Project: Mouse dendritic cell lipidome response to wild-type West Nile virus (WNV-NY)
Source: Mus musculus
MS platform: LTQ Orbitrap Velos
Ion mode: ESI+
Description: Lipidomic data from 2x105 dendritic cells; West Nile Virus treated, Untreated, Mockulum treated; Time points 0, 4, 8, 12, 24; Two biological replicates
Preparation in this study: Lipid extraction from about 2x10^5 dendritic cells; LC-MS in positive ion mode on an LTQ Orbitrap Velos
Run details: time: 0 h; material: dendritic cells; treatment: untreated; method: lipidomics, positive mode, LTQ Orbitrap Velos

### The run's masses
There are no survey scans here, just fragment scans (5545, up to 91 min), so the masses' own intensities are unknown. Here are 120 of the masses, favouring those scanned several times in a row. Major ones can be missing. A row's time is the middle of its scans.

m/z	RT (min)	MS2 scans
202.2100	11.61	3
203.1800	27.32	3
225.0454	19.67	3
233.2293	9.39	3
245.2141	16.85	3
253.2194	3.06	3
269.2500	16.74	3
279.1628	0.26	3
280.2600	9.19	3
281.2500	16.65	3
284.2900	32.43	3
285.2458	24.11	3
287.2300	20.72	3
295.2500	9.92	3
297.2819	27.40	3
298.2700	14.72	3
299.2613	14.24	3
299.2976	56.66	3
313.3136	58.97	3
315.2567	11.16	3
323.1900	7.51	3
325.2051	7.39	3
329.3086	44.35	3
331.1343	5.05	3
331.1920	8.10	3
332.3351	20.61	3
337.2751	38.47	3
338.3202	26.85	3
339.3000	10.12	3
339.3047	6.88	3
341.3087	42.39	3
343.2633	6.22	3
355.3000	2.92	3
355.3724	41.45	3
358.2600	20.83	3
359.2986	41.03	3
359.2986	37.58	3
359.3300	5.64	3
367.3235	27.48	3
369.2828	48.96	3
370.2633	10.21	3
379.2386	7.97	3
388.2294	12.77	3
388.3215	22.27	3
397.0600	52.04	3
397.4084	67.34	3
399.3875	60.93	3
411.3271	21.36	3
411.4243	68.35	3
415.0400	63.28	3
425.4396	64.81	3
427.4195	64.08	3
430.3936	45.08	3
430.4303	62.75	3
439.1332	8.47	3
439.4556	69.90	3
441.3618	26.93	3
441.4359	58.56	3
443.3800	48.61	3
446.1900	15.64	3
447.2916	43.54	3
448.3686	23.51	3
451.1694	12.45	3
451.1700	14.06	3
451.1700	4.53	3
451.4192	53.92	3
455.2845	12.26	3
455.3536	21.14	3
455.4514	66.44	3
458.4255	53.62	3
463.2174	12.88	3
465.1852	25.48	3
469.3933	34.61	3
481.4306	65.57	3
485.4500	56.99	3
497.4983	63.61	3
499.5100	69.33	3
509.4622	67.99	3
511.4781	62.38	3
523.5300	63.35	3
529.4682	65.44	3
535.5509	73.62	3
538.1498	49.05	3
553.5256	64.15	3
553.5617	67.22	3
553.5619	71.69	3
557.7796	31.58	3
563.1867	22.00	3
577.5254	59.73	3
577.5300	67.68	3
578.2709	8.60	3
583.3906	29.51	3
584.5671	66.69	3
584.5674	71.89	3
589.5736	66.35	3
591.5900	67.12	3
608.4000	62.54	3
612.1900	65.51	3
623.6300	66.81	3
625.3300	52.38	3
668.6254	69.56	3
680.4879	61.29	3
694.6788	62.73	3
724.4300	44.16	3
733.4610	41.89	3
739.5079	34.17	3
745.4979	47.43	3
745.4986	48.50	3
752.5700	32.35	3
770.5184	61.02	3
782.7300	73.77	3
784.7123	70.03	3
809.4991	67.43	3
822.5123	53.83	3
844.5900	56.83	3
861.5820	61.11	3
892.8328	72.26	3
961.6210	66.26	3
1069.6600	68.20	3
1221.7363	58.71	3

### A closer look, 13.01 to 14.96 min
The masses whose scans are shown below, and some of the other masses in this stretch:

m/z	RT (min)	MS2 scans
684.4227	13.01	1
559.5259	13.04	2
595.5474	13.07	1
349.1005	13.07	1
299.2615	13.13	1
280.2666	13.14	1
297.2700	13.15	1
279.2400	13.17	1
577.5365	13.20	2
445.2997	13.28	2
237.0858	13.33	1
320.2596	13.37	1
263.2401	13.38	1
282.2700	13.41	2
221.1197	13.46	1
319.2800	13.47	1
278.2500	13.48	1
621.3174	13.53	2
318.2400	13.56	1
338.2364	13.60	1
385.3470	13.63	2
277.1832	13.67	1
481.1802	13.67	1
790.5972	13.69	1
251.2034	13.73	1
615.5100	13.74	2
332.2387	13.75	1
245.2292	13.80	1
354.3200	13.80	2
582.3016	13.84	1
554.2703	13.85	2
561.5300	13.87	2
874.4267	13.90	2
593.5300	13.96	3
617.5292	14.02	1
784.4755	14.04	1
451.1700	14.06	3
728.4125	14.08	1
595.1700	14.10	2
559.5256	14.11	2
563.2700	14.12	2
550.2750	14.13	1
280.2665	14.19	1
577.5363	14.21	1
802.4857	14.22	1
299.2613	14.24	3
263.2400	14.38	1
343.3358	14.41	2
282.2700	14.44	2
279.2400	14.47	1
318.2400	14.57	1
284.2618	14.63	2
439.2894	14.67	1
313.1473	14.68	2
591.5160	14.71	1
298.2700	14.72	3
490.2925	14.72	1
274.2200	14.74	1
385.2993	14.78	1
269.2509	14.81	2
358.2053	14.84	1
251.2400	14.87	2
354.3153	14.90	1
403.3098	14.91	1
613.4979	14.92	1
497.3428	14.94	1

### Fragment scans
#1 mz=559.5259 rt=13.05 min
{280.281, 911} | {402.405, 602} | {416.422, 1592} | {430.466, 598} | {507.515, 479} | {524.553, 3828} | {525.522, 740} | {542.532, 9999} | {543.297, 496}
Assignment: Reads as inorganic or metal-containing ion.

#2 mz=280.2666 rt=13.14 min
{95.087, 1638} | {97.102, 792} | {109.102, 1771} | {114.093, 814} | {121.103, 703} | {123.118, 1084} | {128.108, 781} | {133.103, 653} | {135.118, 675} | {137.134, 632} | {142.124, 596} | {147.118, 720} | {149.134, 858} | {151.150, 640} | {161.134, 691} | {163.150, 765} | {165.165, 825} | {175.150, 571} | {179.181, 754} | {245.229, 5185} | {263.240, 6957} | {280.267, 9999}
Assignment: A weak lead: FA 18:2 amide, C18H33NO, [M+H]+. A better scan would help confirm this.
Peak formulas, by exact mass:
280.267 precursor
263.240 C18H31O+ loss of NH3
245.229 C18H29+ loss of H2O + NH3
179.181 C13H23+
165.165 C12H21+
163.150 C12H19+
151.150 C11H19+
149.134 C11H17+
147.118 C11H15+
142.124 C8H16NO+
137.134 C10H17+
135.118 C10H15+
133.103 C10H13+
128.108 C7H14NO+
123.118 C9H15+
121.103 C9H13+
114.093 C6H12NO+
109.102 C8H13+
97.102 C7H13+
95.087 C7H11+

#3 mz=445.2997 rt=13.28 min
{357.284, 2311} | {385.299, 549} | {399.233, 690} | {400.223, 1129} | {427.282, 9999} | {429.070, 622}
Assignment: Best ion formula, uncertain: C27H41O5+. A better scan would help confirm this.

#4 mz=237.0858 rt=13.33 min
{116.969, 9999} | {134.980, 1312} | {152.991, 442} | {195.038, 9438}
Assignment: Likely calcium adduct ion: CaC8H21O3S+. A better scan would help confirm this.

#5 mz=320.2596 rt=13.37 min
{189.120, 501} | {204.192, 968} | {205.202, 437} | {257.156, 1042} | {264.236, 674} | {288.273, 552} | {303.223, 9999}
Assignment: Best ion formula, uncertain: C20H34NO2+. A better scan would help confirm this.

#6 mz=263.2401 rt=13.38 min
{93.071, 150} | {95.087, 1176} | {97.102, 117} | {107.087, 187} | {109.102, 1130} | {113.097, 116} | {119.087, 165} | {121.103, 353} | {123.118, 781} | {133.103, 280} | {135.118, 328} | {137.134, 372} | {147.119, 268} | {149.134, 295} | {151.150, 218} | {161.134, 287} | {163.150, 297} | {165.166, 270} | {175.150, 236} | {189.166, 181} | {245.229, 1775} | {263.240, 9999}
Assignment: Likely formula C18H32O2 ([M+H-H2O]+, ion C18H31O+). Class: Fatty Acyls.
Peak formulas, by exact mass:
263.240 precursor
245.229 C18H29+ loss of H2O
189.166 C14H21+ loss of C4H10O
175.150 C13H19+ loss of C5H12O
165.166 C12H21+ loss of C6H10O
163.150 C12H19+
161.134 C12H17+
151.150 C11H19+
149.134 C11H17+
147.119 C11H15+
137.134 C10H17+
135.118 C10H15+
133.103 C10H13+
123.118 C9H15+
121.103 C9H13+
119.087 C9H11+
113.097 C7H13O+
109.102 C8H13+
107.087 C8H11+
97.102 C7H13+
95.087 C7H11+
93.071 C7H9+

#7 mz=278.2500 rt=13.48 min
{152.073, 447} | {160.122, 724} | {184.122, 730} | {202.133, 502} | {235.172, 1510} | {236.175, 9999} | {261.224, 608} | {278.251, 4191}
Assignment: Best ion formula, uncertain: C18H32NO+. A better scan would help confirm this.

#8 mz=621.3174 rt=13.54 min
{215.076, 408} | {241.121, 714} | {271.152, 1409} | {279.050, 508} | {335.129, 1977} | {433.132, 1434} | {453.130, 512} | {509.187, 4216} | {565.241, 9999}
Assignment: Ion formula C33H51O7P2+; adduct and structure open. A better scan would help confirm this.

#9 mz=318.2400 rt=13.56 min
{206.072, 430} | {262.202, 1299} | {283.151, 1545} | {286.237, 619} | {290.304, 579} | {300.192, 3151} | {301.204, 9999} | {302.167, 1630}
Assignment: Best ion formula, uncertain: C18H33NNaO2+. This ion alone may not settle the call.

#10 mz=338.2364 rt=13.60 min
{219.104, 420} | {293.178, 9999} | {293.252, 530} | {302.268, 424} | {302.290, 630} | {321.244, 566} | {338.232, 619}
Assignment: Best ion formula, uncertain: C19H32NO4+.
Peak formulas, by exact mass:
338.232 precursor
293.178 C17H25O4+ loss of C2H7N

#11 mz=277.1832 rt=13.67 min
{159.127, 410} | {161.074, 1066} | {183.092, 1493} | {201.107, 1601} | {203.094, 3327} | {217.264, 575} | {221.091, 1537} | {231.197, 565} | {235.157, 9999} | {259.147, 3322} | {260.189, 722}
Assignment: Best ion formula, uncertain: C17H25O3+. A better scan would help confirm this. Much of the strong signal is not assigned to this ion.

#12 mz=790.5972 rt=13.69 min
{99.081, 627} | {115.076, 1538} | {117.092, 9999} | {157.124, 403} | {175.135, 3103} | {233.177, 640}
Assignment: Tentatively CC(O)COC(C)COC(C)COC(C)COC(C)COC(C)COC(C)COC(C)COC(C)COC(C)COC(C)COC(C)COC(C)CO (C39H80O14, [M+NH4]+). Class: Organooxygen compounds.
Candidates for C39H80O14 [M+NH4]+, with the chance of each:
CC(O)COC(C)COC(C)COC(C)COC(C)COC(C)COC(C)COC(C)COC(C)COC(C)COC(C)COC(C)COC(C)CO 0.61
not listed 0.39
Peak formulas, by exact mass:
233.177 C12H25O4+
175.135 C9H19O3+
157.124 C9H17O2+
117.092 C6H13O2+
115.076 C6H11O2+
99.081 C6H11O+

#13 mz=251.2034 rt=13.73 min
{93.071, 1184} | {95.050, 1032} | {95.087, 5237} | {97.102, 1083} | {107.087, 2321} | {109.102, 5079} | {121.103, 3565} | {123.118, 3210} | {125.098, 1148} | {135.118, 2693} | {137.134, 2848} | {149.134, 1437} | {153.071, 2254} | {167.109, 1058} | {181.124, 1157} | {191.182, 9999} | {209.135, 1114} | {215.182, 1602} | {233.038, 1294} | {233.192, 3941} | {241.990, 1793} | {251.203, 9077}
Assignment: Tentatively Sclareolide, CC1(C)CCCC2(C)C1CCC1(C)OC(=O)CC12 (C16H26O2, [M+H]+).
Candidates for C16H26O2 [M+H]+, with the chance of each:
Sclareolide, CC1(C)CCCC2(C)C1CCC1(C)OC(=O)CC12 0.58
not listed 0.42
Peak formulas, by exact mass:
251.203 precursor
233.192 C16H25O+ loss of H2O
215.182 C16H23+ loss of 2 H2O
191.182 C14H23+ loss of C2H4O2
181.124 C11H17O2+ loss of C5H10
167.109 C10H15O2+ loss of C6H12
149.134 C11H17+
137.134 C10H17+
135.118 C10H15+
125.098 C8H13O+
123.118 C9H15+
121.103 C9H13+
109.102 C8H13+
107.087 C8H11+
97.102 C7H13+
95.087 C7H11+
95.050 C6H7O+
93.071 C7H9+

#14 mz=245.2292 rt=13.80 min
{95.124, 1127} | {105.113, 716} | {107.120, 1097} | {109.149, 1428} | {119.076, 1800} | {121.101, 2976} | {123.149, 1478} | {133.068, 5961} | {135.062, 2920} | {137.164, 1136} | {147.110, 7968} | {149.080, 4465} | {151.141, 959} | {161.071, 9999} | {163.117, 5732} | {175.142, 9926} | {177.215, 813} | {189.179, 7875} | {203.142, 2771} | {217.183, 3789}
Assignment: Best ion formula, uncertain: C18H29+. A better scan would help confirm this. Much of the strong signal is not assigned to this ion.

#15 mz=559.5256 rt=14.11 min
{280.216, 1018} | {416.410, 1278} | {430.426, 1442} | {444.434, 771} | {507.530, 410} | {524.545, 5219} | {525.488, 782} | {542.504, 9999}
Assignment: Best ion formula, uncertain: C36H67N2O2+. A better scan would help confirm this.
Peak formulas, by exact mass:
542.504 C36H64NO2+ loss of NH3
525.488 C35H61N2O+

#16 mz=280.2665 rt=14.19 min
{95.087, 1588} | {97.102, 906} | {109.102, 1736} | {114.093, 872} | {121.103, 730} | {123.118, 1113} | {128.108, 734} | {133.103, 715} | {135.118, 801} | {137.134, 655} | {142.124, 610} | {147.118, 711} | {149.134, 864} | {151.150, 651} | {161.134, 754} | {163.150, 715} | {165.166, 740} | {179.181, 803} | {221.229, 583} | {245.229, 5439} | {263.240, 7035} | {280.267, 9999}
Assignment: A weak lead: FA 18:2 amide, C18H33NO, [M+H]+.
Peak formulas, by exact mass:
280.267 precursor
263.240 C18H31O+ loss of NH3
245.229 C18H29+ loss of H2O + NH3
221.229 C16H29+ loss of C2H5NO
179.181 C13H23+
165.166 C12H21+
163.150 C12H19+
151.150 C11H19+
149.134 C11H17+
147.118 C11H15+
142.124 C8H16NO+
137.134 C10H17+
135.118 C10H15+
133.103 C10H13+
128.108 C7H14NO+
123.118 C9H15+
121.103 C9H13+
114.093 C6H12NO+
109.102 C8H13+
97.102 C7H13+
95.087 C7H11+

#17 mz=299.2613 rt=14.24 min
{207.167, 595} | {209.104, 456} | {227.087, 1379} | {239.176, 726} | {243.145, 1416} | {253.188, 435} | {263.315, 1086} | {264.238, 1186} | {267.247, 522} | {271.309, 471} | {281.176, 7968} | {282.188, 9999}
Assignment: Best ion formula, uncertain: C18H35O3+. A better scan would help confirm this. Much of the strong signal is not assigned to this ion.

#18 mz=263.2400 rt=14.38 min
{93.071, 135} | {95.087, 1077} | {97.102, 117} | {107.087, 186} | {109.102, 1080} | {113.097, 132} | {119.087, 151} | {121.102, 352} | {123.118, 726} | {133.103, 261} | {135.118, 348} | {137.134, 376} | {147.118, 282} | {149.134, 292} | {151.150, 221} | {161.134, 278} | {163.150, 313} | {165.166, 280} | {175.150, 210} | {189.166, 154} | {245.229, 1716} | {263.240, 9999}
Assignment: Likely formula C18H32O2 ([M+H-H2O]+, ion C18H31O+). Class: Fatty Acyls.
Peak formulas, by exact mass:
263.240 precursor
245.229 C18H29+ loss of H2O
189.166 C14H21+ loss of C4H10O
175.150 C13H19+ loss of C5H12O
165.166 C12H21+ loss of C6H10O
163.150 C12H19+
161.134 C12H17+
151.150 C11H19+
149.134 C11H17+
147.118 C11H15+
137.134 C10H17+
135.118 C10H15+
133.103 C10H13+
123.118 C9H15+
121.102 C9H13+
119.087 C9H11+
113.097 C7H13O+
109.102 C8H13+
107.087 C8H11+
97.102 C7H13+
95.087 C7H11+
93.071 C7H9+

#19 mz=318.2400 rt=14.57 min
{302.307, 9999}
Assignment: Best ion formula, uncertain: C18H33NNaO2+. This ion alone may not settle the call. Much of the strong signal is not assigned to this ion.

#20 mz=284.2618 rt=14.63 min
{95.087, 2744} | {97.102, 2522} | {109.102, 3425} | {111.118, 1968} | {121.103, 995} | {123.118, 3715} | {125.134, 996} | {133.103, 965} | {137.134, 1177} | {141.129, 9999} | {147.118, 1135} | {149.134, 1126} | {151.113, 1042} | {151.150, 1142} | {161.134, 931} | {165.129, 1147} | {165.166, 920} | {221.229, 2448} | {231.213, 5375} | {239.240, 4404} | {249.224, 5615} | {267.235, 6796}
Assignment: Ion formula C17H34NO2+; adduct and structure open.
Peak formulas, by exact mass:
267.235 C17H31O2+ loss of NH3
249.224 C17H29O+ loss of H2O + NH3
239.240 C16H31O+ loss of CH3NO
231.213 C17H27+ loss of 2 H2O + NH3
221.229 C16H29+ loss of CH5NO2
165.166 C12H21+
151.150 C11H19+
151.113 C10H15O+
149.134 C11H17+
147.118 C11H15+
141.129 C9H17O+
137.134 C10H17+
133.103 C10H13+
125.134 C9H17+
123.118 C9H15+
121.103 C9H13+
111.118 C8H15+
109.102 C8H13+
97.102 C7H13+
95.087 C7H11+

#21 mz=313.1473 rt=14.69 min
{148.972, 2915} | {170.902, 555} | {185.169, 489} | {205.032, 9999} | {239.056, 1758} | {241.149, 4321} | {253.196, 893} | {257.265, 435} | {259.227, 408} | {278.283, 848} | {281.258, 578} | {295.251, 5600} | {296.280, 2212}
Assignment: Ion formula C19H21O4+; adduct and structure open. A better scan would help confirm this. Much of the strong signal is not assigned to this ion.

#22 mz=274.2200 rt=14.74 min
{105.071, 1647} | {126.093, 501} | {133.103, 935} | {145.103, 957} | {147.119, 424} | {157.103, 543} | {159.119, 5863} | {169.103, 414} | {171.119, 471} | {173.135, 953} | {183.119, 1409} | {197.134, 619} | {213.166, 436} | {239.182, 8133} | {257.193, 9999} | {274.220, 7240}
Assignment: Best ion formula, uncertain: C18H28NO+.
Peak formulas, by exact mass:
274.220 precursor
257.193 C18H25O+ loss of NH3
239.182 C18H23+ loss of H2O + NH3
213.166 C16H21+ loss of C2H7NO
197.134 C15H17+
173.135 C13H17+
171.119 C13H15+
159.119 C12H15+
157.103 C12H13+
147.119 C11H15+
145.103 C11H13+
133.103 C10H13+
126.093 C7H12NO+
105.071 C8H9+

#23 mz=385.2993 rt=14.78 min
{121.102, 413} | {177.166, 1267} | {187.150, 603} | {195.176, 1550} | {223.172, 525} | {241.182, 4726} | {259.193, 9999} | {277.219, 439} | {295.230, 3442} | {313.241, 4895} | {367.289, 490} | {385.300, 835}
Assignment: Best ion formula, uncertain: C22H41O5+.
Candidates for C22H40O5 [M+H]+, with the chance of each:
O=C1CCCCCCCCCCCCC(=O)OCCCCOCCCCO1 (in silico) 0.13
not listed 0.87
Peak formulas, by exact mass:
385.300 precursor
367.289 C22H39O4+ loss of H2O
313.241 C18H33O4+ loss of C4H8O
295.230 C18H31O3+ loss of C4H10O2
259.193 C14H27O4+
241.182 C14H25O3+
223.172 C14H23O2+
195.176 C13H23O+
187.150 C14H19+
177.166 C13H21+
121.102 C9H13+

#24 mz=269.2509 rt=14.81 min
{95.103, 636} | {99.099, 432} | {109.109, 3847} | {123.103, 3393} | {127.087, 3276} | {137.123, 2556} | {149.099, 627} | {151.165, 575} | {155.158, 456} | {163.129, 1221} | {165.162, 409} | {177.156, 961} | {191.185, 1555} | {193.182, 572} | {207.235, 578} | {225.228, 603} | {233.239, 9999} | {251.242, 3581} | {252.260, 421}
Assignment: Best ion formula, uncertain: C17H33O2+. A better scan would help confirm this. Much of the strong signal is not assigned to this ion.

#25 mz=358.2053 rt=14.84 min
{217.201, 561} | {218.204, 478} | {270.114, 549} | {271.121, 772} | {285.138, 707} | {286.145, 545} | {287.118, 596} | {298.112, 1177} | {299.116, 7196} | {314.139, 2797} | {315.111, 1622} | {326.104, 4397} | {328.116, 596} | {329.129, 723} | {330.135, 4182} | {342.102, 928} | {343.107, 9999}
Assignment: Best ion formula, uncertain: C21H28NO4+. A better scan would help confirm this.

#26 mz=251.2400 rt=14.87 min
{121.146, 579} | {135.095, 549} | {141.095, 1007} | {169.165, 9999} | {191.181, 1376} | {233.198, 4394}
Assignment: Ion formula C17H31O+; adduct and structure open. A better scan would help confirm this. Much of the strong signal is not assigned to this ion.

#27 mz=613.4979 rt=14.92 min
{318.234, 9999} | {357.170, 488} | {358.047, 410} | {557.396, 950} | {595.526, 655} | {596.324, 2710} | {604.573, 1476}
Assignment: Best ion formula, uncertain: C36H66N2NaO4+. This ion alone may not settle the call.

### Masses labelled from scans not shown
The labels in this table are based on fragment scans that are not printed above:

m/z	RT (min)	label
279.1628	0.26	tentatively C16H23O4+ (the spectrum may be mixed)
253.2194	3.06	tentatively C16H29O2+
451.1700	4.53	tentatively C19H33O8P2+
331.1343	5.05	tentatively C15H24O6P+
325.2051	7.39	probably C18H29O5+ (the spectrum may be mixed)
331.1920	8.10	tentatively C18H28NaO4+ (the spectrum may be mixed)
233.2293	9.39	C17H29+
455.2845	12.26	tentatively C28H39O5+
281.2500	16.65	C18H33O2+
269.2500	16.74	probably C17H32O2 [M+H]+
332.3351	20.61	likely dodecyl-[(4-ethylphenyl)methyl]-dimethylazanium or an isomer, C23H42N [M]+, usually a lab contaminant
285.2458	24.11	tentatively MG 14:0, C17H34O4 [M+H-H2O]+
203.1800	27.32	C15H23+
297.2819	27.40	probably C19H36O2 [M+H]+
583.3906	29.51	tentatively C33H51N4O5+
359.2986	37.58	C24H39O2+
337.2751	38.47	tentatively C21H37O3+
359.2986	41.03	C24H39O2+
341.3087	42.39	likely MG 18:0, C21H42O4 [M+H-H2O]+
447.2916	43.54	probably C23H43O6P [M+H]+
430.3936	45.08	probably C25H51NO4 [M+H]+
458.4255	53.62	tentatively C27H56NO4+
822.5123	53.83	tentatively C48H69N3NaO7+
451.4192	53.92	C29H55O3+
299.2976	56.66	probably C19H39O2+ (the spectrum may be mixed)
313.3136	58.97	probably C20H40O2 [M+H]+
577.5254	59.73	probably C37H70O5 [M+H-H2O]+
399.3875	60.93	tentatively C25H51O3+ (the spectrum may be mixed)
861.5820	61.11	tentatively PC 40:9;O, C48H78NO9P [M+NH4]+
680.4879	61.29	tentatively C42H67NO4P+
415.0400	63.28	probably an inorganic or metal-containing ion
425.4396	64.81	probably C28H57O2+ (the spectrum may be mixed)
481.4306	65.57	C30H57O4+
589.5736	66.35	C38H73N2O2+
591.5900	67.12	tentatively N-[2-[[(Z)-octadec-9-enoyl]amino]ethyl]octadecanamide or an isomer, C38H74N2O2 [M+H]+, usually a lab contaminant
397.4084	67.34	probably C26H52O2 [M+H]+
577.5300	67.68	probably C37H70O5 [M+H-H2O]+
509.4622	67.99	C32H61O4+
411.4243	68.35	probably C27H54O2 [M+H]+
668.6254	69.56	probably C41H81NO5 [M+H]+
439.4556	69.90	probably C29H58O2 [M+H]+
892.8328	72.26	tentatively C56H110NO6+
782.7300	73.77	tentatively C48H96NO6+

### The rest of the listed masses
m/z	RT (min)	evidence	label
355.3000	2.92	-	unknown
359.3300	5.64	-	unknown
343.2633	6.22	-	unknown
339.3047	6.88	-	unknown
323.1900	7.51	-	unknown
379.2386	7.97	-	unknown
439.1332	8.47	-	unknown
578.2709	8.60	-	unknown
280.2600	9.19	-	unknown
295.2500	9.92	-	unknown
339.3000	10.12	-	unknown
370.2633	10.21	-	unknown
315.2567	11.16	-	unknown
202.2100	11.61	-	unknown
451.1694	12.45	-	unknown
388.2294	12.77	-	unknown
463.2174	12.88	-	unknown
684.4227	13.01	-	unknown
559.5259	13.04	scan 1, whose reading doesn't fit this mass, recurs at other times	unknown (perhaps background, or a peak's tail)
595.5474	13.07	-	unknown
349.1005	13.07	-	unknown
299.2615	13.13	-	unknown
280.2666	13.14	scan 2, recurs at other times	tentatively FA 18:2 amide, C18H33NO [M+H]+ (perhaps background, or a peak's tail)
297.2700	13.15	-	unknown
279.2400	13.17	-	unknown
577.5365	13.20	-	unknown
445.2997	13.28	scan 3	tentatively C27H41O5+
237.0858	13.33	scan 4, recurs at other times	probably a calcium adduct ion (perhaps background, or a peak's tail)
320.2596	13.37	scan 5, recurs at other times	tentatively C20H34NO2+ (perhaps background, or a peak's tail)
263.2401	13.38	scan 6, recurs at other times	probably C18H32O2 [M+H-H2O]+ (perhaps background, or a peak's tail)
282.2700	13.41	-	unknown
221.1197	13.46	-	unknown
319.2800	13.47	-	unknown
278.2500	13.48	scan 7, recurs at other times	tentatively C18H32NO+ (perhaps background, or a peak's tail)
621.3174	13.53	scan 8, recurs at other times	probably C33H51O7P2+ (perhaps background, or a peak's tail)
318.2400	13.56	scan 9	tentatively C18H33NNaO2+
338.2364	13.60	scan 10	tentatively C19H32NO4+
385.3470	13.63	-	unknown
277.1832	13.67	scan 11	tentatively C17H25O3+ (the spectrum may be mixed)
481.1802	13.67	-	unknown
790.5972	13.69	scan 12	tentatively CC(O)COC(C)COC(C)COC(C)COC(C)COC(C)COC(C)COC(C)COC(C)COC(C)COC(C)COC(C)COC(C)CO, C39H80O14 [M+NH4]+, usually a lab contaminant
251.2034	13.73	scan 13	tentatively Sclareolide, C16H26O2 [M+H]+
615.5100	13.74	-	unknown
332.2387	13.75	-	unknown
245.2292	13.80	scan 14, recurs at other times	tentatively C18H29+ (the spectrum may be mixed) (perhaps background, or a peak's tail)
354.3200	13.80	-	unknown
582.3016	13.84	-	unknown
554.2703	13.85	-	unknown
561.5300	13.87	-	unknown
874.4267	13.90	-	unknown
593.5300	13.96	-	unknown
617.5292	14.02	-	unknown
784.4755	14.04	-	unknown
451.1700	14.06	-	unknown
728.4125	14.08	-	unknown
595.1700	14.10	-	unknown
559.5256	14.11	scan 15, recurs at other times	tentatively C36H67N2O2+ (perhaps background, or a peak's tail)
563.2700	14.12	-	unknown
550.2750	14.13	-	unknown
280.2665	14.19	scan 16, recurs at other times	tentatively FA 18:2 amide, C18H33NO [M+H]+ (perhaps background, or a peak's tail)
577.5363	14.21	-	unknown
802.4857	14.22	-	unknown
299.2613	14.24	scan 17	tentatively C18H35O3+ (the spectrum may be mixed)
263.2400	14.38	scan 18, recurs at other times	probably C18H32O2 [M+H-H2O]+ (perhaps background, or a peak's tail)
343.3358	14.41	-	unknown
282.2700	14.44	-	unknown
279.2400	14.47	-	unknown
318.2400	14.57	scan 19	tentatively C18H33NNaO2+ (the spectrum may be mixed)
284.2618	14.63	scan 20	C17H34NO2+
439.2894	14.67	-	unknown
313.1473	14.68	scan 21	probably C19H21O4+ (the spectrum may be mixed)
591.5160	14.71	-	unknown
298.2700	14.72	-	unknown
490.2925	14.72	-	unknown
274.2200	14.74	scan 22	tentatively C18H28NO+
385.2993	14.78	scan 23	tentatively C22H41O5+
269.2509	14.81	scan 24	tentatively C17H33O2+ (the spectrum may be mixed)
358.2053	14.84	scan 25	tentatively C21H28NO4+
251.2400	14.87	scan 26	probably C17H31O+ (the spectrum may be mixed)
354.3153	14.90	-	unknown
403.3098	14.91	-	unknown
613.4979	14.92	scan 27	tentatively C36H66N2NaO4+
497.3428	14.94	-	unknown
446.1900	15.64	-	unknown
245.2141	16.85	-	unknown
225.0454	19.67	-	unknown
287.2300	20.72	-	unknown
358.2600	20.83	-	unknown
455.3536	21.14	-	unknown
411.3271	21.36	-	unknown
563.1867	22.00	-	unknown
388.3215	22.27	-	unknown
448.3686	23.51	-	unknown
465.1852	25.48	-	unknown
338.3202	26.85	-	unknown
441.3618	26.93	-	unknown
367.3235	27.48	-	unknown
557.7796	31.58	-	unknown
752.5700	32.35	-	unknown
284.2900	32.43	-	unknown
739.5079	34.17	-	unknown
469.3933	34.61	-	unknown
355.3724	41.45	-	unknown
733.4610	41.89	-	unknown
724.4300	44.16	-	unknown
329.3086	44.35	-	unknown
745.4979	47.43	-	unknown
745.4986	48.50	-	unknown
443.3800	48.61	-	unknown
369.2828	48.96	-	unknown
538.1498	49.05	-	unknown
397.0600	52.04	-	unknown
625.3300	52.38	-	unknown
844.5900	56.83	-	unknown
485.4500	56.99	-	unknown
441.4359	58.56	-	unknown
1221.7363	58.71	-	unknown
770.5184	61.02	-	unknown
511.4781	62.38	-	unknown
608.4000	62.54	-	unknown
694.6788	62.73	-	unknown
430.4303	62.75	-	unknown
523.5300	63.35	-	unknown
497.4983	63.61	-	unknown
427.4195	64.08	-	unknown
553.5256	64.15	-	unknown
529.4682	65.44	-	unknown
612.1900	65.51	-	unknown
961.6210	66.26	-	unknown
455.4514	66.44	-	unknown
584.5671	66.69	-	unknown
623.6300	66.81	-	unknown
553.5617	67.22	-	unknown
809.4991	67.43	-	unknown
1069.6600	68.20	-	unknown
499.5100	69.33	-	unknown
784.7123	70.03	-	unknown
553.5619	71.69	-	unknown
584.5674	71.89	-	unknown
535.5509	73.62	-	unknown